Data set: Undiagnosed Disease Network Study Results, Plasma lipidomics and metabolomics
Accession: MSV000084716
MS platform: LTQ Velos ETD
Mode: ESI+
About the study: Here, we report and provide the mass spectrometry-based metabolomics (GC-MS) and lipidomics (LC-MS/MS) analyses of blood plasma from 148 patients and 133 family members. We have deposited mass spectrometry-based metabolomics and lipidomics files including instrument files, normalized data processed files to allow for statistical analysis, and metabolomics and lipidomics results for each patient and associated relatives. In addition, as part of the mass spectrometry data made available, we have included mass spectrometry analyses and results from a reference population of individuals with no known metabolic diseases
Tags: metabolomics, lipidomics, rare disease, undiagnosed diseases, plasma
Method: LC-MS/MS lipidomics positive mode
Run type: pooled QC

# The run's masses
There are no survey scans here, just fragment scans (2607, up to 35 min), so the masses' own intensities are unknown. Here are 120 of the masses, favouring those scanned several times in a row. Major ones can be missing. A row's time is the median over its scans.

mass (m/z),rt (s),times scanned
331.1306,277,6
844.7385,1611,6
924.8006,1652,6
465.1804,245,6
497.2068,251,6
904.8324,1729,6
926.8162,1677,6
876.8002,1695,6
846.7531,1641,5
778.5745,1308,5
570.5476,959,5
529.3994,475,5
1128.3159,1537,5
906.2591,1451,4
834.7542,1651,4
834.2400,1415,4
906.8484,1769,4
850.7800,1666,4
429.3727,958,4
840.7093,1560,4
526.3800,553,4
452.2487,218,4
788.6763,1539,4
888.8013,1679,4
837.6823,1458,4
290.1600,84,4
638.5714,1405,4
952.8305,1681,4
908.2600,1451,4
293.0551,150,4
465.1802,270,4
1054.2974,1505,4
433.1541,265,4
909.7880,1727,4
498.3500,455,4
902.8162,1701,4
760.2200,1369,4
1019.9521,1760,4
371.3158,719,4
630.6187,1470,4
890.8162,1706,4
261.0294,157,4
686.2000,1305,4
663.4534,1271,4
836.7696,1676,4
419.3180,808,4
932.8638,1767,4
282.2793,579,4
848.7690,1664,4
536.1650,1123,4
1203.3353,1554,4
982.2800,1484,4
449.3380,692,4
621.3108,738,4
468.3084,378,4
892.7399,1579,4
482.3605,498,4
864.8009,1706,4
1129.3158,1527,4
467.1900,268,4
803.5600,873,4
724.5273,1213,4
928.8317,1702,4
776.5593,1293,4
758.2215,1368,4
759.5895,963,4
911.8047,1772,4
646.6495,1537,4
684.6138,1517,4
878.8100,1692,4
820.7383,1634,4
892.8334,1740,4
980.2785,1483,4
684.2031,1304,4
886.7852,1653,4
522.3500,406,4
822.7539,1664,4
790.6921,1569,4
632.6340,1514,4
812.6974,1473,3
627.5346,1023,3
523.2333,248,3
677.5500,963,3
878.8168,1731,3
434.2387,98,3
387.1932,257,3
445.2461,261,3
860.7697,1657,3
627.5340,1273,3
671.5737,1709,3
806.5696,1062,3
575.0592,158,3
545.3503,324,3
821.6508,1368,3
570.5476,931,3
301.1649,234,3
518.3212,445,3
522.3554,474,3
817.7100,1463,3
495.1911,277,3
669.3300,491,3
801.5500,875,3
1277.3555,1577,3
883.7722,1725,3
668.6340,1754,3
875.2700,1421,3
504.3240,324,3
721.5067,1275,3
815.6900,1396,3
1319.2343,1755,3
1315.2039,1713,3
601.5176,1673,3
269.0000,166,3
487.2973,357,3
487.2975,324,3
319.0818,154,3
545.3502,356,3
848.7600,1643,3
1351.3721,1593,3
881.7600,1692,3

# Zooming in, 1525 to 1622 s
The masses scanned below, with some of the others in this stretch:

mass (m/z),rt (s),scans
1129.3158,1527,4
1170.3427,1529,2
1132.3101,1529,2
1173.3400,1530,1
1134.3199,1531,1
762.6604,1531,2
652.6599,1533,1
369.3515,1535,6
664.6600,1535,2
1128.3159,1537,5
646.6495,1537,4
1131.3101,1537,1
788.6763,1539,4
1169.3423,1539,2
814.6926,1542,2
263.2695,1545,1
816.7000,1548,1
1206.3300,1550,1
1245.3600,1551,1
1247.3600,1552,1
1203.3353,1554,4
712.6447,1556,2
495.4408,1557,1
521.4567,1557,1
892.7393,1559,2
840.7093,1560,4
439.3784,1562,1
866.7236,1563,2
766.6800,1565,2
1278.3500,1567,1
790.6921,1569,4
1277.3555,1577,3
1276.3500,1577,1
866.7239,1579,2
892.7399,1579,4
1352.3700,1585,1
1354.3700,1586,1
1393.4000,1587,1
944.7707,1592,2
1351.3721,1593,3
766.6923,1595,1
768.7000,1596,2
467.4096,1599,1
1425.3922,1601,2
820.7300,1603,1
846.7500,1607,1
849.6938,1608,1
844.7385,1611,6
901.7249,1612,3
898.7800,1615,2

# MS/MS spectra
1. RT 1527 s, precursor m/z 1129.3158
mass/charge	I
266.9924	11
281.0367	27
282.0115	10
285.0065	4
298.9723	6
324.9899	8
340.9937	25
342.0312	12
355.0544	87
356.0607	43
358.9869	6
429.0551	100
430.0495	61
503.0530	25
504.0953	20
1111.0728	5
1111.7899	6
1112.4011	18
Reads as siloxane background ion. A better scan would help confirm this. Estimated probability 0.93.

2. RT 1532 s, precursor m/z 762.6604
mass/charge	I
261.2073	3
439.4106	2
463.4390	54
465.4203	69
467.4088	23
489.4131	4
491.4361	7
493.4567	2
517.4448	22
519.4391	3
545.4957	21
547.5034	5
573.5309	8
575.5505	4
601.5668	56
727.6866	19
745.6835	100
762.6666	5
Tentative composition C47H88NO6+. A better scan would help confirm this. Estimated probability 0.78.
Assigned peaks: 467.4088 = C29H55O4+; 517.4448 = C30H61O6+; 545.4957 = C36H65O3+; 762.6666 = C47H88NO6+ precursor

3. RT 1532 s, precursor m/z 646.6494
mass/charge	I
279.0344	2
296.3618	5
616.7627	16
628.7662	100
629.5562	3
Tentative composition C43H84NO2+. A better scan would help confirm this. Much of the strong signal is not assigned to this ion.

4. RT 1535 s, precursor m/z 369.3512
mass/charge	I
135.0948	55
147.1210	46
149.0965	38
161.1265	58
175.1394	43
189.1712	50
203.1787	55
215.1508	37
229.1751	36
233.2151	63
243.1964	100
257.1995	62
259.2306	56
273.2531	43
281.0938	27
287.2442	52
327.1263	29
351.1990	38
By mass alone: 149.0965 C10H13O+.

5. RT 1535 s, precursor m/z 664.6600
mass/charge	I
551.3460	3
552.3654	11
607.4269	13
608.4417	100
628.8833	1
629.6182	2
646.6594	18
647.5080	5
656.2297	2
Tentative composition C43H86NO3+. A better scan would help confirm this. Much of the strong signal is not assigned to this ion.

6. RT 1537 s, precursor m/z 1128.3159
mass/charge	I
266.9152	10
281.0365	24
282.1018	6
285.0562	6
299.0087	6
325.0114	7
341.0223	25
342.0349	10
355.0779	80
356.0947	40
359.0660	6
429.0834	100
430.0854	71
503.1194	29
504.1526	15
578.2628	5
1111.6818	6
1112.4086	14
Reads as siloxane background ion. A better scan would help confirm this. Estimated probability 0.93.

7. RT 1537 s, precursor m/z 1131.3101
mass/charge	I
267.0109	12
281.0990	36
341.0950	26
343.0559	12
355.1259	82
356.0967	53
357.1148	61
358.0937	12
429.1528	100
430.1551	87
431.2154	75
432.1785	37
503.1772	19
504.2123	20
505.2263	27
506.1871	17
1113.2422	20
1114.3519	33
Reads as siloxane background ion. A better scan would help confirm this. Estimated probability 0.93.

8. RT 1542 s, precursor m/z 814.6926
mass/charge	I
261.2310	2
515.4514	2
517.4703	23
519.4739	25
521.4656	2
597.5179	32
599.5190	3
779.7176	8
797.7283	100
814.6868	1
Tentative composition C51H92NO6+. Much of the strong signal is not assigned to this ion.

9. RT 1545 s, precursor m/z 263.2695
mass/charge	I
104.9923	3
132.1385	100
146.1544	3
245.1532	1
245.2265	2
Tentative composition C14H35N2O2+. Estimated probability 0.74.
Assigned peaks: 132.1385 = C7H18NO+

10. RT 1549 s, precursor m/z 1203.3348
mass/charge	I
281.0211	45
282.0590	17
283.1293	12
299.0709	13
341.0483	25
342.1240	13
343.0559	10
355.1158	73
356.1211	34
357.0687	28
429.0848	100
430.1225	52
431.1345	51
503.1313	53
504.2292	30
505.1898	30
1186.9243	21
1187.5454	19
Reads as siloxane background ion. A better scan would help confirm this. Estimated probability 0.93.

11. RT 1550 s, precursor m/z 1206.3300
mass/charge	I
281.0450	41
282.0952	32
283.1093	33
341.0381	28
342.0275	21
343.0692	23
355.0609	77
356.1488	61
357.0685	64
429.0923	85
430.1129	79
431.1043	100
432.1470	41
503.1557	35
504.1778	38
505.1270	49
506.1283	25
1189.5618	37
Reads as siloxane background ion. A better scan would help confirm this. Estimated probability 0.93.

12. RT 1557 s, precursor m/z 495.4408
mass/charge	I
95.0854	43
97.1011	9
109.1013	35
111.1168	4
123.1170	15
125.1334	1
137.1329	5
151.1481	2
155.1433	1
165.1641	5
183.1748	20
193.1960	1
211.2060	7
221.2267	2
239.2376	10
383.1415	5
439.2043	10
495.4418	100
Tentative composition C31H59O4+.
Assigned peaks: 95.0854 = C7H11+; 97.1011 = C7H13+; 109.1013 = C8H13+; 111.1168 = C8H15+; 123.1170 = C9H15+; 137.1329 = C10H17+; 151.1481 = C11H19+; 165.1641 = C12H21+; 183.1748 = C12H23O+; 211.2060 = C14H27O+; 221.2267 = C16H29+; 239.2376 = C16H31O+; 495.4418 = C31H59O4+ precursor

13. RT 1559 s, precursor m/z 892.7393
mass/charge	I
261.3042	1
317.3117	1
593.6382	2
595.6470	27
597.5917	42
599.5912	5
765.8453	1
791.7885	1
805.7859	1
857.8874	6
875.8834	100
Tentative composition C57H98NO6+. A better scan would help confirm this. Much of the strong signal is not assigned to this ion.

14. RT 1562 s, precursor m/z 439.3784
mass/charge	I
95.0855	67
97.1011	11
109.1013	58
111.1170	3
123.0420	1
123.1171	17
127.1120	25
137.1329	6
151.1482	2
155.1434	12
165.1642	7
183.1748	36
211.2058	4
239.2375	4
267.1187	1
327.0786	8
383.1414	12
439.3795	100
Tentative composition C27H51O4+. Estimated probability 0.80.
Assigned peaks: 95.0855 = C7H11+; 97.1011 = C7H13+; 109.1013 = C8H13+; 111.1170 = C8H15+; 123.1171 = C9H15+; 127.1120 = C8H15O+; 137.1329 = C10H17+; 155.1434 = C10H19O+; 165.1642 = C12H21+; 183.1748 = C12H23O+; 211.2058 = C14H27O+; 239.2375 = C16H31O+; 439.3795 = C27H51O4+ precursor

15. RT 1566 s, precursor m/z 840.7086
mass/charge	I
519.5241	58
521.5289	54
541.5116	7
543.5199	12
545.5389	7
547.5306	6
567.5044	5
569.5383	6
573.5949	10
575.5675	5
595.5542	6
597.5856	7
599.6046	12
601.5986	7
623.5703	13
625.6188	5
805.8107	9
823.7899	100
Tentative composition C53H94NO6+.

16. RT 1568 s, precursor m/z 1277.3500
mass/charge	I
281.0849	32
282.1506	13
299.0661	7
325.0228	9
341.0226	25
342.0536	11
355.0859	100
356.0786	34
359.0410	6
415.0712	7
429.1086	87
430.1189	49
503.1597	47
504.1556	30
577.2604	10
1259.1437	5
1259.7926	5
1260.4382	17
Reads as siloxane background ion. A better scan would help confirm this. Estimated probability 0.93.

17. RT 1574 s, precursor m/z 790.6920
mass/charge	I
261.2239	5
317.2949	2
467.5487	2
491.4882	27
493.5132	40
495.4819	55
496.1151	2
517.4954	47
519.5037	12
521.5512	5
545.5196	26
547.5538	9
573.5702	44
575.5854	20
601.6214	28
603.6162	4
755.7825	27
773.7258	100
The ion is C49H92NO6+. A better scan would help confirm this.

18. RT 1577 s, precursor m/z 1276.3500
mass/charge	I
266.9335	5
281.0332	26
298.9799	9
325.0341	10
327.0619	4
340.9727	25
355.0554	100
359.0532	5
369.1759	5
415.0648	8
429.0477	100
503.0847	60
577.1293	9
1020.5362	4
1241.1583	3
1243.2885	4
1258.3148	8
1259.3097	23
Reads as siloxane background ion. A better scan would help confirm this. Estimated probability 0.91.

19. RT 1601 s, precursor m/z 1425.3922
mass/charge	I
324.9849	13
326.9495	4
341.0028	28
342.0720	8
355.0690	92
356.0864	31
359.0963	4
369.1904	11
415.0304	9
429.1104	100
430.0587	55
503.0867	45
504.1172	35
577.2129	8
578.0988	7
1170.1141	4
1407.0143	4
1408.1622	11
Reads as siloxane background ion. A better scan would help confirm this. Estimated probability 0.93.

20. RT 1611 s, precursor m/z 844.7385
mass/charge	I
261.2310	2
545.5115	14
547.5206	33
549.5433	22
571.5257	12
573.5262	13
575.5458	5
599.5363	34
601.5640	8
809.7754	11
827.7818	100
Tentative composition C53H98NO6+.

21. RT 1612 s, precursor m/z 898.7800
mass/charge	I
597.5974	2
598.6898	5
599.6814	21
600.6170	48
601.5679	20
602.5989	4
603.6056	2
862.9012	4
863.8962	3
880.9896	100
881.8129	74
Tentative composition C57H102NO6+. The selected precursor is its M+2 isotope peak.

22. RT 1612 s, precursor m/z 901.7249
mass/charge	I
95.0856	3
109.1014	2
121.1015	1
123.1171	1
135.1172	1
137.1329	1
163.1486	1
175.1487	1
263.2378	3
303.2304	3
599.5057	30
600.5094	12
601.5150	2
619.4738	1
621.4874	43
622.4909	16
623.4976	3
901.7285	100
Tentative composition C57H98NaO6+.
Assigned peaks: 95.0856 = C7H11+; 263.2378 = C18H31O+; 303.2304 = C18H32NaO2+; 599.5057 = C39H67O4+; 901.7285 = C57H98NaO6+ precursor

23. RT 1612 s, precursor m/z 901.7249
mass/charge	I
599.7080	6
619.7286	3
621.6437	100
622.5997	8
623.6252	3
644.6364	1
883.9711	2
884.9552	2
The ion is C57H98NaO6+. A better scan would help confirm this.

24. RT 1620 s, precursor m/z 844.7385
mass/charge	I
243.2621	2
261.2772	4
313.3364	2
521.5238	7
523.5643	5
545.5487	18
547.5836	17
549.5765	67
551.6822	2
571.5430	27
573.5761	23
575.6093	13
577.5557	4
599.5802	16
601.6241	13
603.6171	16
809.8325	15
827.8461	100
Tentative composition C53H98NO6+.

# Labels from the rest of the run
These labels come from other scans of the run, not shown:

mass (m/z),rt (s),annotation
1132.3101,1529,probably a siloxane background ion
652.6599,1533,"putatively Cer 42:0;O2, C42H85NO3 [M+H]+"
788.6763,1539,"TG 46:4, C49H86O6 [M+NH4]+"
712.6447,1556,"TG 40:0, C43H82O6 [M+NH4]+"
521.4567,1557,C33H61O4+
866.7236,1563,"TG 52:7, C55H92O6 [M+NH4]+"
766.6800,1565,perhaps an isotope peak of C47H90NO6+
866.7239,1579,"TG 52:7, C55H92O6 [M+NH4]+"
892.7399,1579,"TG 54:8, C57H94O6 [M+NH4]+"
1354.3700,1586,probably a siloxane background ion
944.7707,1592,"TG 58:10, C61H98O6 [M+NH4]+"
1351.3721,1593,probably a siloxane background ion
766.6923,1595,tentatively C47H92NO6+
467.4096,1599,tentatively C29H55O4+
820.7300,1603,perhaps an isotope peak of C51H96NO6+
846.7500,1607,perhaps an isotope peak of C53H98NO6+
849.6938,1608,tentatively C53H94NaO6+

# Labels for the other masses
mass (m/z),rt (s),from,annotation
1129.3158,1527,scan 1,probably a siloxane background ion
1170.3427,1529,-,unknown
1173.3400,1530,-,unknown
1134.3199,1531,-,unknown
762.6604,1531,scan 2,tentatively C47H88NO6+
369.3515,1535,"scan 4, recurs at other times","unknown (perhaps background, or a peak's tail)"
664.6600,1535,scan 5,tentatively C43H86NO3+ (the spectrum may be mixed)
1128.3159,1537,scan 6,probably a siloxane background ion
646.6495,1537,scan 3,tentatively C43H84NO2+ (the spectrum may be mixed)
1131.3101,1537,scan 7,probably a siloxane background ion
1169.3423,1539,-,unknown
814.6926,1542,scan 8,tentatively C51H92NO6+ (the spectrum may be mixed)
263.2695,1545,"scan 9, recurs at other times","tentatively C14H35N2O2+ (perhaps background, or a peak's tail)"
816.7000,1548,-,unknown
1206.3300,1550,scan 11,probably a siloxane background ion
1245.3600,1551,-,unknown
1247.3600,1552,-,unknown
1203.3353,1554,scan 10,probably a siloxane background ion
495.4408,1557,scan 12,tentatively C31H59O4+
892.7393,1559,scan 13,tentatively C57H98NO6+ (the spectrum may be mixed)
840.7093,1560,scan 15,tentatively C53H94NO6+
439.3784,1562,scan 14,tentatively C27H51O4+
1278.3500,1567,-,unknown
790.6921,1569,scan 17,probably C49H92NO6+
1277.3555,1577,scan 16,probably a siloxane background ion
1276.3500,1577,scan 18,probably a siloxane background ion
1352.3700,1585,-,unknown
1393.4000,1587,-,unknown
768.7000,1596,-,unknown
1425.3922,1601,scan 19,probably a siloxane background ion
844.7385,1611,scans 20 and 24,tentatively C53H98NO6+
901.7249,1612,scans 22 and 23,tentatively C57H98NaO6+
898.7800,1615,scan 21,perhaps an isotope peak of C57H102NO6+